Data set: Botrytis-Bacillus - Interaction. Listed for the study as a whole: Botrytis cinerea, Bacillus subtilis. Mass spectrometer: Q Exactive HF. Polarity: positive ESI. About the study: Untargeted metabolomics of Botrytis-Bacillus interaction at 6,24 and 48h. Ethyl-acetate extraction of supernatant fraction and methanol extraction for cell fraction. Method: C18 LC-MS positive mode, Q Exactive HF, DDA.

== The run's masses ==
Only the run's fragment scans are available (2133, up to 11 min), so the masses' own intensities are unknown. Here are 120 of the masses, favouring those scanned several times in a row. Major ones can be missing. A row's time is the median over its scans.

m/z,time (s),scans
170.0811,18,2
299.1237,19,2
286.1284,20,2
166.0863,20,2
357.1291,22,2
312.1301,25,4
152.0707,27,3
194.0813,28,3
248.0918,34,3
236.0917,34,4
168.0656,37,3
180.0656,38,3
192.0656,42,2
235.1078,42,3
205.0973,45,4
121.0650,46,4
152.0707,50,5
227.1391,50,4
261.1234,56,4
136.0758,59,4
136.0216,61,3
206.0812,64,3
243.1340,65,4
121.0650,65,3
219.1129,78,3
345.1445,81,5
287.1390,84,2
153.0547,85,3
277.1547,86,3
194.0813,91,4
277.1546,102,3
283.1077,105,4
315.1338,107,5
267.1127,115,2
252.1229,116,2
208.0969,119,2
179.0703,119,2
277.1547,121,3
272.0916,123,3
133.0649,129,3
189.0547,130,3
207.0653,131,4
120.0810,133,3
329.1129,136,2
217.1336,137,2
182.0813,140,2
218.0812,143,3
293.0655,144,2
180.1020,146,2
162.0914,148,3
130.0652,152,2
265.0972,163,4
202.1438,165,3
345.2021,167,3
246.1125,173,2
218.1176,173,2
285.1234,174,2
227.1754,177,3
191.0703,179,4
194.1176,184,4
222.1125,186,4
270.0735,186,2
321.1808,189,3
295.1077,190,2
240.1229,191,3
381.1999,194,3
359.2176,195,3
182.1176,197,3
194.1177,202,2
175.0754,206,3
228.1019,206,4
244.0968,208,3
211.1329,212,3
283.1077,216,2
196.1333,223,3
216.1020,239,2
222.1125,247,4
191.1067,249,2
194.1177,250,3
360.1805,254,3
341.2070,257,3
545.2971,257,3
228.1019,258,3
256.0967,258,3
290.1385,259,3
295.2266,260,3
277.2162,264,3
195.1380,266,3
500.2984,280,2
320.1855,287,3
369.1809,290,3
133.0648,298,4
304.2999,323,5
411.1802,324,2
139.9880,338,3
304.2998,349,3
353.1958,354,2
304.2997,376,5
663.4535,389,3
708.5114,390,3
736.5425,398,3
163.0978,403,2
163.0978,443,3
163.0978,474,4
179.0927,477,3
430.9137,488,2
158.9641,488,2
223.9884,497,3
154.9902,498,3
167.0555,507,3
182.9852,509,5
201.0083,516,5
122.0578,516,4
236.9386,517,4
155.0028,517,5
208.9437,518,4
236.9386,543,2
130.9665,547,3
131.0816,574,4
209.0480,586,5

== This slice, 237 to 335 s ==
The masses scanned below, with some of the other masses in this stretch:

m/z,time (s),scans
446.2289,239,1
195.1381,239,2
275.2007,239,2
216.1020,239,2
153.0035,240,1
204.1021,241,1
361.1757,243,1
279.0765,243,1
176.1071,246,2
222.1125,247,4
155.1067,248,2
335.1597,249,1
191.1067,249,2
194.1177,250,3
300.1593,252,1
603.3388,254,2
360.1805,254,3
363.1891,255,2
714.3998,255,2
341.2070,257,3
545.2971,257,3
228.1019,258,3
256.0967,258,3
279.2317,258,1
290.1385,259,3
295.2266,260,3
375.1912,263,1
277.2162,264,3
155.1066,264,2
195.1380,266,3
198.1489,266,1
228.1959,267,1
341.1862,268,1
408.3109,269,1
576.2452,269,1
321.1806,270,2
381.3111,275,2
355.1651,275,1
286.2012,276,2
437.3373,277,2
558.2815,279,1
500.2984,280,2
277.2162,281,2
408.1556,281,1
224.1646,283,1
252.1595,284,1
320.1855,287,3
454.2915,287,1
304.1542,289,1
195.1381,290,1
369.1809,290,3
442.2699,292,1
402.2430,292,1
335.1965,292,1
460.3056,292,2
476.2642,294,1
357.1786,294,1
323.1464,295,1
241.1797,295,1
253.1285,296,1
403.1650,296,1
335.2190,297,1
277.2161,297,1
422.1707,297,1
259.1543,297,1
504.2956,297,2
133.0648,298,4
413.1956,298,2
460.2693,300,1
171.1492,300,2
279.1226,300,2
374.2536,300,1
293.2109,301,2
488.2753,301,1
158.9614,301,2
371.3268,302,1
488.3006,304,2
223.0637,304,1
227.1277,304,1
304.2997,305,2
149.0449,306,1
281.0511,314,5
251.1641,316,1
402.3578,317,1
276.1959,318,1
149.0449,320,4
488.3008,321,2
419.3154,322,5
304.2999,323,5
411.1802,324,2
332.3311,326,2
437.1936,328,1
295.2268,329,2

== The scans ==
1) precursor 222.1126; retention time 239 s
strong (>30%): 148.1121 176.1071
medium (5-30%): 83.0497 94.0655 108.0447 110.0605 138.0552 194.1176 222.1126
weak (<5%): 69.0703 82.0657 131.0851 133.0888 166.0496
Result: Likely formula C12H15NO3 ([M+H]+, ion C12H16NO3+). (p = 0.93).
Peaks:
- 82.0657 C5H8N+
- 83.0497 C5H7O+
- 94.0655 C6H8N+
- 108.0447 C6H6NO+
- 110.0605 C6H8NO+
- 138.0552 C7H8NO2+ loss of C5H8O
- 148.1121 C10H14N+ loss of C2H2O3
- 166.0496 C8H8NO3+ loss of C4H8
- 176.1071 C11H14NO+ loss of CH2O2
- 194.1176 C11H16NO2+ loss of CO
- 222.1126 C12H16NO3+ precursor
Ranked candidates for C12H15NO3 [M+H]+:
- CCC(C)C1C(=O)OCc2ccc(C=O)n21 (0.21)
- CC(C)CC1C(=O)OCc2ccc(C=O)n21 (0.12)
- Cc1ccc(C=O)n1C1C(=O)OC(C)C1C (in silico) (0.03)
- none of these (0.64)

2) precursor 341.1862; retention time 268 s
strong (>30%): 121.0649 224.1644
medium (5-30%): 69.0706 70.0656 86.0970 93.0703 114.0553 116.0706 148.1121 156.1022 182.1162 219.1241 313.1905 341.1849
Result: Ranked ion formulas (unconfirmed): C20H25N2O3+ 0.82. If right, neutral C20H24N2O3, [M+H]+. Under C20H25N2O3+: assigned product ions: 156.1022 C8H14NO2+, 148.1121 C10H14N+, 121.0649 C8H9O+, 116.0706 C5H10NO2+, 114.0553 C5H8NO2+, 93.0703 C7H9+, 86.0970 C5H12N+, 70.0656 C4H8N+, 69.0706 C5H9+.

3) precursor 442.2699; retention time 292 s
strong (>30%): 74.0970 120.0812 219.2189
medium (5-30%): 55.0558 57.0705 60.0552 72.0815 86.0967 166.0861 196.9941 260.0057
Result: Low-mass fragments fit 120.0812 C8H10N+, 86.0967 C5H12N+, 74.0970 C4H12N+. Commonly read as 120.0812 (phenylalanine immonium), though other structures fit.

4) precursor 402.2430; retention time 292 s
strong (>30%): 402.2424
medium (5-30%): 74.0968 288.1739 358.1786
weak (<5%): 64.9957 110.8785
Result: Tentative composition C27H32NO2+. A better scan would help confirm this.

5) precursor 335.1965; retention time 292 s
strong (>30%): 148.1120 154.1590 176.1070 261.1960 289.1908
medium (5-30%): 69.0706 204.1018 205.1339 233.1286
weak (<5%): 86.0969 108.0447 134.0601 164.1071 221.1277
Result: Likely formula C18H26N2O4 ([M+H]+, ion C18H27N2O4+). (p = 0.86).
Peaks:
- 69.0706 C5H9+
- 86.0969 C5H12N+
- 108.0447 C6H6NO+
- 134.0601 C8H8NO+
- 148.1120 C10H14N+
- 154.1590 C10H20N+
- 164.1071 C10H14NO+
- 176.1070 C11H14NO+
- 204.1018 C12H14NO2+
- 205.1339 C12H17N2O+
- 233.1286 C13H17N2O2+
- 261.1960 C16H25N2O+ loss of C2H2O3
- 289.1908 C17H25N2O2+ loss of CH2O2

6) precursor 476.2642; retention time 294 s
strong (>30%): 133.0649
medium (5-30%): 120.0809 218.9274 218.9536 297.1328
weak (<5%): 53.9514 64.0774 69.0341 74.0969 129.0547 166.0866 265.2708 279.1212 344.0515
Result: Tentative composition C26H38NO7+. (p = 0.78).
Peaks:
- 74.0969 C4H12N+
- 120.0809 C8H10N+
- 129.0547 C6H9O3+
- 133.0649 C9H9O+

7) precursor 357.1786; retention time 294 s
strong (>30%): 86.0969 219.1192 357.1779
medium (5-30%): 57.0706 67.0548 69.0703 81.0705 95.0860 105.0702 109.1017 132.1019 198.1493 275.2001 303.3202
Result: Comes out with scan 5, and the two masses fit one molecule, C18H26N2O4, as [M+H]+ there and [M+Na]+ here. The ion is then C18H26N2NaO4+.
Peaks:
- 57.0706 C4H9+
- 67.0548 C5H7+
- 69.0703 C5H9+
- 81.0705 C6H9+
- 86.0969 C5H12N+
- 95.0860 C7H11+
- 105.0702 C8H9+
- 109.1017 C8H13+
- 132.1019 C6H14NO2+
- 198.1493 C11H20NO2+
- 357.1779 C18H26N2NaO4+ precursor

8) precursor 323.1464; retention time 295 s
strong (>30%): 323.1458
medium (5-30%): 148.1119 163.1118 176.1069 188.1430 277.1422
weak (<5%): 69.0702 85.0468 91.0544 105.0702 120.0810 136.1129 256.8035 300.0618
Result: Neutral losses: CH2O2 to 277.1422. Low-mass fragments fit 163.1118 C11H15O+, 148.1119 C10H14N+, 120.0810 C8H10N+, 105.0702 C8H9+, 91.0544 C7H7+, 69.0702 C5H9+. Ranked ion formulas (unconfirmed): C13H27N2O3S2+ 0.10.

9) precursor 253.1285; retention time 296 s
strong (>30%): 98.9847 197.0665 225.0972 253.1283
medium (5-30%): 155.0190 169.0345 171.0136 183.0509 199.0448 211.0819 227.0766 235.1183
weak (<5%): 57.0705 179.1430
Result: Neutral losses: C2H4 to 225.0972, C4H8 to 197.0665.

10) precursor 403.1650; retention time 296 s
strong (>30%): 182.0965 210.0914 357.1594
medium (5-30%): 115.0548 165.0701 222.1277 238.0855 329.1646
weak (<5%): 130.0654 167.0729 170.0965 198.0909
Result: Likely formula C24H22N2O4 ([M+H]+, ion C24H23N2O4+). (p = 0.86).
Peaks:
- 115.0548 C9H7+
- 130.0654 C9H8N+
- 165.0701 C13H9+
- 170.0965 C12H12N+
- 182.0965 C13H12N+
- 198.0909 C13H12NO+
- 210.0914 C14H12NO+
- 222.1277 C16H16N+
- 329.1646 C22H21N2O+ loss of C2H2O3

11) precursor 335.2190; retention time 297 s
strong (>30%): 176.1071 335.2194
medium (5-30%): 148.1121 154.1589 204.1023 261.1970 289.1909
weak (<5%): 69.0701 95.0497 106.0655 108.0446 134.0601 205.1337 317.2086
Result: Neutral losses: H2O to 317.2086. Low-mass fragments fit 154.1589 C10H20N+, 148.1121 C10H14N+, 108.0446 C6H6NO+, 106.0655 C7H8N+, 95.0497 C6H7O+, 69.0701 C5H9+.

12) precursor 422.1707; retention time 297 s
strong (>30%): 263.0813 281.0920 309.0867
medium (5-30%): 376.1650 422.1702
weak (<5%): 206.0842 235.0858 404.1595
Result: Likely formula C23H23N3O5 ([M+H]+, ion C23H24N3O5+). (p = 0.88).
Peaks:
- 263.0813 C16H11N2O2+
- 281.0920 C16H13N2O3+
- 309.0867 C17H13N2O4+
- 422.1702 C23H24N3O5+ precursor
Ranked candidates for C23H23N3O5 [M+H]+:
- CC(C)CC(NC(=O)c1cc2c([nH]c3ccccc32)c(-c2ccc(CO)o2)n1)C(=O)O (in silico) (0.11)
- CCC(C)C(NC(=O)c1cc2c([nH]c3ccccc32)c(-c2ccc(CO)o2)n1)C(=O)O (in silico) (0.08)
- none of these (0.81)

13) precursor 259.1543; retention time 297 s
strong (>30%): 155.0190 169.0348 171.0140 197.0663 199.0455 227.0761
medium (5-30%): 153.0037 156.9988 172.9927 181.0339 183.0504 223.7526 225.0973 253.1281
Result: Tentative composition C13H23O5+. This ion alone may not settle the call. Much of the strong signal is not assigned to this ion.

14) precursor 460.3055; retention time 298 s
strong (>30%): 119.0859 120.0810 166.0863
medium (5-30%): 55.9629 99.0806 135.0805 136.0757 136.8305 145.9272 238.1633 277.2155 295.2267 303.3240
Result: Likely formula C27H41NO5 ([M+H]+, ion C27H42NO5+). (p = 0.76). Class: Carboxylic acids and derivatives.
Peaks:
- 99.0806 C6H11O+
- 119.0859 C9H11+
- 120.0810 C8H10N+
- 135.0805 C9H11O+
- 136.0757 C8H10NO+
- 166.0863 C9H12NO2+
- 295.2267 C18H31O3+

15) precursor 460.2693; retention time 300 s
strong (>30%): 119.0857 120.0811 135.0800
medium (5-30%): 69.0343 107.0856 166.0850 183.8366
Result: Tentative composition C26H38NO6+. (p = 0.72).
Peaks:
- 69.0343 C4H5O+
- 107.0856 C8H11+
- 119.0857 C9H11+
- 135.0800 C9H11O+

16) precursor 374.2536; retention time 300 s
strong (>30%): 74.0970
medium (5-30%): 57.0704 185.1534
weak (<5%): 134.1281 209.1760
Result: Likely formula C19H35NO6 ([M+H]+, ion C19H36NO6+). (p = 0.91). Class: Carboxylic acids and derivatives. A better scan would help confirm this.
Peaks:
- 57.0704 C4H9+
- 74.0970 C4H12N+
- 185.1534 C11H21O2+

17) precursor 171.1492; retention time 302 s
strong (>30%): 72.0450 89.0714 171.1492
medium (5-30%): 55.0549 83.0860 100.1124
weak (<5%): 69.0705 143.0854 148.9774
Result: Likely formula C9H18N2O ([M+H]+, ion C9H19N2O+). (p = 0.90).
Peaks:
- 55.0549 C4H7+
- 72.0450 C3H6NO+ loss of C6H13N
- 83.0860 C6H11+ loss of C3H8N2O
- 89.0714 C3H9N2O+ loss of C6H10
- 100.1124 C6H14N+ loss of C3H5NO
- 171.1492 C9H19N2O+ precursor
Ranked candidates for C9H18N2O [M+H]+:
- 3-Cyclohexyl-1,1-dimethylurea, CN(C)C(=O)NC1CCCCC1 (0.28)
- none of these (0.72)

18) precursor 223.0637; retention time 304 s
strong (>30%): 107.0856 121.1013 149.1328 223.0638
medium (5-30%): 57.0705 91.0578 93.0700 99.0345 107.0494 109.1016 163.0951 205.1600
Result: Likely metal adduct ion. A better scan would help confirm this. (p = 0.82)

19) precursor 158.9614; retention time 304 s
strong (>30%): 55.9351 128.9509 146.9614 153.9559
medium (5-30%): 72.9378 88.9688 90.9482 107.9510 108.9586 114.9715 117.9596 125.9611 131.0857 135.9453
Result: Likely salt cluster ion. (p = 0.80)

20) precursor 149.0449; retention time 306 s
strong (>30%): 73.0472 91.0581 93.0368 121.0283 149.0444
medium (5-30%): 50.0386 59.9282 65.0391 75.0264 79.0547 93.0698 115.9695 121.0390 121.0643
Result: Low-mass fragments fit 79.0547 C6H7+.

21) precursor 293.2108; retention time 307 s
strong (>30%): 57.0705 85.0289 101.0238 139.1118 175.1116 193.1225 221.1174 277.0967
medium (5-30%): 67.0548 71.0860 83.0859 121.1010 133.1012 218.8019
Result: Tentative composition C18H29O3+. (p = 0.83).
Peaks:
- 57.0705 C4H9+
- 67.0548 C5H7+
- 71.0860 C5H11+
- 83.0859 C6H11+
- 85.0289 C4H5O2+
- 101.0238 C4H5O3+
- 121.1010 C9H13+
- 133.1012 C10H13+
- 139.1118 C9H15O+
- 175.1116 C12H15O+
- 193.1225 C12H17O2+
- 221.1174 C13H17O3+ loss of C5H12

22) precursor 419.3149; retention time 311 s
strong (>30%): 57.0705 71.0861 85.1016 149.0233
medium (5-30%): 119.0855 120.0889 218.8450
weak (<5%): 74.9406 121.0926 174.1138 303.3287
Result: Likely formula C26H42O4 ([M+H]+, ion C26H43O4+). (p = 0.96). Class: Benzene and substituted derivatives.
Peaks:
- 57.0705 C4H9+
- 71.0861 C5H11+
- 85.1016 C6H13+
- 119.0855 C9H11+
- 149.0233 C8H5O3+

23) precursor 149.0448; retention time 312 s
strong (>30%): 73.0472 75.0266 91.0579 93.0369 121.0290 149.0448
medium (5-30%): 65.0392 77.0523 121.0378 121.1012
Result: No confident match or formula.

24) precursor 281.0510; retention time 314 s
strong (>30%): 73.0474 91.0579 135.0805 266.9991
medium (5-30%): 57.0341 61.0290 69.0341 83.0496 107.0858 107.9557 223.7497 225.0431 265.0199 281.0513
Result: Likely siloxane background ion. (p = 0.95)

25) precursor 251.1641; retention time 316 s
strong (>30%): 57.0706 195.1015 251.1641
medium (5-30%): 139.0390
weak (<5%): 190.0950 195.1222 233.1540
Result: Likely 3,5-Di-Tert-Butyl-4-Hydroxybenzoic Acid, CC(C)(C)c1cc(C(=O)O)cc(C(C)(C)C)c1O (C15H22O3, [M+H]+). (p = 0.71).
Peaks:
- 57.0706 C4H9+ (*C(C)(C)C)
- 139.0390 C7H7O3+
- 195.1015 C11H15O3+ (*c1cc(C(=O)O)cc(C(C)(C)C)c1O)
- 251.1641 C15H23O3+ precursor
Ranked candidates for C15H22O3 [M+H]+:
- 3,5-Di-Tert-Butyl-4-Hydroxybenzoic Acid, CC(C)(C)c1cc(C(=O)O)cc(C(C)(C)C)c1O (0.71)
- none of these (0.29)

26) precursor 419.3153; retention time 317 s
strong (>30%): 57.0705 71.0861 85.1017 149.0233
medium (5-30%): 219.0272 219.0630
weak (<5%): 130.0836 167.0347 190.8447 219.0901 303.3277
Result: Likely formula C26H42O4 ([M+H]+, ion C26H43O4+). (p = 0.97).
Peaks:
- 57.0705 C4H9+
- 71.0861 C5H11+
- 85.1017 C6H13+
- 149.0233 C8H5O3+
- 167.0347 C8H7O4+

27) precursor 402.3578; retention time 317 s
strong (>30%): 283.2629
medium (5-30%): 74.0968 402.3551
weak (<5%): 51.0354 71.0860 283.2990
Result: Tentative composition C23H48NO4+. (p = 0.89).
Peaks:
- 74.0968 C4H12N+
- 283.2629 C18H35O2+
- 402.3551 C23H48NO4+ precursor
Ranked candidates:
- 12-(oxan-2-yloxy)octadecanoic acid, CCCCCCC(CCCCCCCCCCC(=O)O)OC1CCCCO1 as [M+NH4]+ (0.14)
- 2-hexadecanoyloxyethyl-bis(2-hydroxyethyl)-methylazanium, CCCCCCCCCCCCCCCC(=O)OCC[N+](C)(CCO)CCO as [M]+ (0.04)
- none of these (0.82)

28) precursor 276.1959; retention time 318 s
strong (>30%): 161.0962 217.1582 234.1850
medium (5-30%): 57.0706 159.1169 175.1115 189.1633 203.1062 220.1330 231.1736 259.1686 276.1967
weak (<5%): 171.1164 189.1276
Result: Likely formula C17H25NO2 ([M+H]+, ion C17H26NO2+). (p = 0.74).
Peaks:
- 57.0706 C4H9+
- 159.1169 C12H15+
- 161.0962 C11H13O+
- 171.1164 C13H15+
- 175.1115 C12H15O+
- 189.1276 C13H17O+ loss of C4H9NO
- 189.1633 C14H21+ loss of C3H5NO2
- 203.1062 C13H15O2+ loss of C4H11N
- 217.1582 C15H21O+ loss of C2H5NO
- 220.1330 C13H18NO2+ loss of C4H8
- 234.1850 C15H24NO+ loss of C2H2O
- 276.1967 C17H26NO2+ precursor

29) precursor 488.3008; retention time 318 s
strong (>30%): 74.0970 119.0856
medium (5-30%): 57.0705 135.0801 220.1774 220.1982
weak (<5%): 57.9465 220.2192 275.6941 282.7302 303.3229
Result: Tentative composition C28H42NO6+. A better scan would help confirm this. (p = 0.84).
Peaks:
- 57.0705 C4H9+
- 74.0970 C4H12N+
- 119.0856 C9H11+
- 135.0801 C9H11O+

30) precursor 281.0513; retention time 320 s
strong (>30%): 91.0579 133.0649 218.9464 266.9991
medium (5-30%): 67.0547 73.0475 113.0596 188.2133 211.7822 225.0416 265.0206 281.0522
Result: Likely siloxane background ion. (p = 0.95)

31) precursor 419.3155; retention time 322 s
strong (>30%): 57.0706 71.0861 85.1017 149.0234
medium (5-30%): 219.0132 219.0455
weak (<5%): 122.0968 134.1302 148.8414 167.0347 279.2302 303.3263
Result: Likely formula C26H42O4 ([M+H]+, ion C26H43O4+). (p = 0.97).
Peaks:
- 57.0706 C4H9+
- 71.0861 C5H11+
- 85.1017 C6H13+
- 149.0234 C8H5O3+

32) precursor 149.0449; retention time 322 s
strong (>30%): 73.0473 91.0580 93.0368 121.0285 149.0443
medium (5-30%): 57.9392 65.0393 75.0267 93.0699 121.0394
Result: Low-mass fragments fit 121.0394 C6H5N2O+.

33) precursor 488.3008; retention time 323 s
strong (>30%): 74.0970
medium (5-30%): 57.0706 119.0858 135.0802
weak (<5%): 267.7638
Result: Tentative composition C28H42NO6+. A better scan would help confirm this. (p = 0.69).
Peaks:
- 57.0706 C4H9+
- 74.0970 C4H12N+
- 119.0858 C9H11+
- 135.0802 C9H11O+

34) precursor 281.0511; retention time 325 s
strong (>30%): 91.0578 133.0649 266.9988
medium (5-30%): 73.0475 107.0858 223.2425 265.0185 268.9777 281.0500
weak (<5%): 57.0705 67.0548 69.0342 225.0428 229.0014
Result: Likely siloxane background ion. (p = 0.95)

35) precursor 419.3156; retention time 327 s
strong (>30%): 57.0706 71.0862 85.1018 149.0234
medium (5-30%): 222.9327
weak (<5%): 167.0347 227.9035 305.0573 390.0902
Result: Likely formula C26H42O4 ([M+H]+, ion C26H43O4+). (p = 0.98).
Peaks:
- 57.0706 C4H9+
- 71.0862 C5H11+
- 85.1018 C6H13+
- 149.0234 C8H5O3+

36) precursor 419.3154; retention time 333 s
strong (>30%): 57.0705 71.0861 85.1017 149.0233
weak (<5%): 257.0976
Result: Likely formula C26H42O4 ([M+H]+, ion C26H43O4+). (p = 0.98).
Peaks:
- 57.0705 C4H9+
- 71.0861 C5H11+
- 85.1017 C6H13+
- 149.0233 C8H5O3+

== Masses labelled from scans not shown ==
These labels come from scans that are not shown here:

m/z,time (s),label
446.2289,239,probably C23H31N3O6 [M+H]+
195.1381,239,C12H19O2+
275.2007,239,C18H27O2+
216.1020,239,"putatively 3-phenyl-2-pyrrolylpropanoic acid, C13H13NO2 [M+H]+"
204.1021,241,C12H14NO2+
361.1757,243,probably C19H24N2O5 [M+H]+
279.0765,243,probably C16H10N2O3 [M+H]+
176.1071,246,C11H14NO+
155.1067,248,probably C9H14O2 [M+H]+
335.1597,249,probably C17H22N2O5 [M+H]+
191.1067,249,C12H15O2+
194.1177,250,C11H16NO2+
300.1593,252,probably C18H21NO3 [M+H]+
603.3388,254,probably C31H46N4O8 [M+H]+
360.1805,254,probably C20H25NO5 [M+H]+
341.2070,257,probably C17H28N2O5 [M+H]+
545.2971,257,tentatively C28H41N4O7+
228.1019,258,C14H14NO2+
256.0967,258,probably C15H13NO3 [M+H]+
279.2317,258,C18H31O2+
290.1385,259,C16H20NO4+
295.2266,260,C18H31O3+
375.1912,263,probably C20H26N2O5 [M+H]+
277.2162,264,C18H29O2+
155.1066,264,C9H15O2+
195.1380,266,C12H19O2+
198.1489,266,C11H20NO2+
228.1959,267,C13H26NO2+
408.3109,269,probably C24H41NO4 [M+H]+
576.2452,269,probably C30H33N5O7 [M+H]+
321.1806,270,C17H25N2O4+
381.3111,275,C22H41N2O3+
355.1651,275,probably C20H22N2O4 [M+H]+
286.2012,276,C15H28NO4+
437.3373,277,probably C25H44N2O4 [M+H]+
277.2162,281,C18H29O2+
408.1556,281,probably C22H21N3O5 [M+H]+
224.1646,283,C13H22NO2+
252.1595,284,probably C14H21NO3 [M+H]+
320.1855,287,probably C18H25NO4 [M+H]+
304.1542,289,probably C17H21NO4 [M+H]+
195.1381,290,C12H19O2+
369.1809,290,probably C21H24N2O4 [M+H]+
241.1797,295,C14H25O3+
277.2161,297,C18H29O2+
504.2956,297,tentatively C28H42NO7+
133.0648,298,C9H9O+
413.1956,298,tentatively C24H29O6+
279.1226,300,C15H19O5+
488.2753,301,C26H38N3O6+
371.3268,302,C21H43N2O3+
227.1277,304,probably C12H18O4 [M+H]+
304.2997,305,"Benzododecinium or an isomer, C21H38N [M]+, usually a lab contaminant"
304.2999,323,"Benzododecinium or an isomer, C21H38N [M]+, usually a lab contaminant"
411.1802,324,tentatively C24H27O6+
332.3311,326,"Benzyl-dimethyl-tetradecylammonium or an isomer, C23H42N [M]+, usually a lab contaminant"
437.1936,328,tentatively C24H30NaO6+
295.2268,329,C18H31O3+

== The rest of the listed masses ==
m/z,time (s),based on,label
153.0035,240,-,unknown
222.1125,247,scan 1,probably C12H15NO3 [M+H]+
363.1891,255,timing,probably [M+Na]+ of the molecule that gives 341.2070 (C17H28N2O5)
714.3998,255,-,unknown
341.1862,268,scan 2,unknown
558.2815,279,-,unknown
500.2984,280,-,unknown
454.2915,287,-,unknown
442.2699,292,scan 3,unknown
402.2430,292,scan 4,tentatively C27H32NO2+
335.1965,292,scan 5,probably C18H26N2O4 [M+H]+
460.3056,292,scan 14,probably C27H41NO5 [M+H]+
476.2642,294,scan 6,tentatively C26H38NO7+
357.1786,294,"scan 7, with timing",probably [M+Na]+ of the molecule that gives 335.1965 (C18H26N2O4)
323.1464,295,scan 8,unknown
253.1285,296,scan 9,unknown
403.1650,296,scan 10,probably C24H22N2O4 [M+H]+
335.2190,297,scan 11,unknown
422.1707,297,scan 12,probably C23H23N3O5 [M+H]+
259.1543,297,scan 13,tentatively C13H23O5+ (the spectrum may be mixed)
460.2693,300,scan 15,tentatively C26H38NO6+
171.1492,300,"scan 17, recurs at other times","probably C9H18N2O [M+H]+ (perhaps background, or a peak's tail)"
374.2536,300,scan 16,probably C19H35NO6 [M+H]+
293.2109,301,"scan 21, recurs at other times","tentatively C18H29O3+ (perhaps background, or a peak's tail)"
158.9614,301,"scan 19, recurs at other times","probably a salt cluster ion (perhaps background, or a peak's tail)"
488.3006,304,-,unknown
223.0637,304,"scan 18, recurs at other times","probably a metal adduct ion (perhaps background, or a peak's tail)"
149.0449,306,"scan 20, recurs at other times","unknown (perhaps background, or a peak's tail)"
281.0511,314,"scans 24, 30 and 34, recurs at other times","probably a siloxane background ion (perhaps background, or a peak's tail)"
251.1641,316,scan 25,"likely 3,5-Di-Tert-Butyl-4-Hydroxybenzoic Acid, C15H22O3 [M+H]+, usually a lab contaminant"
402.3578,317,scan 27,tentatively C23H48NO4+
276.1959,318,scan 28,probably C17H25NO2 [M+H]+
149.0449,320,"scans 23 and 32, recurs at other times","unknown (perhaps background, or a peak's tail)"
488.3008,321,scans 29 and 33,tentatively C28H42NO6+
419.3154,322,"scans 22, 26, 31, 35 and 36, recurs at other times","probably C26H42O4 [M+H]+ (perhaps background, or a peak's tail)"

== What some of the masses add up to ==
- At 257 s, 2 masses probably come from one molecule, C17H28N2O5: 341.2070 [M+H]+ and 363.1891 [M+Na]+.
- At 292 s, 2 masses probably come from one molecule, C18H26N2O4: 335.1965 [M+H]+ and 357.1786 [M+Na]+.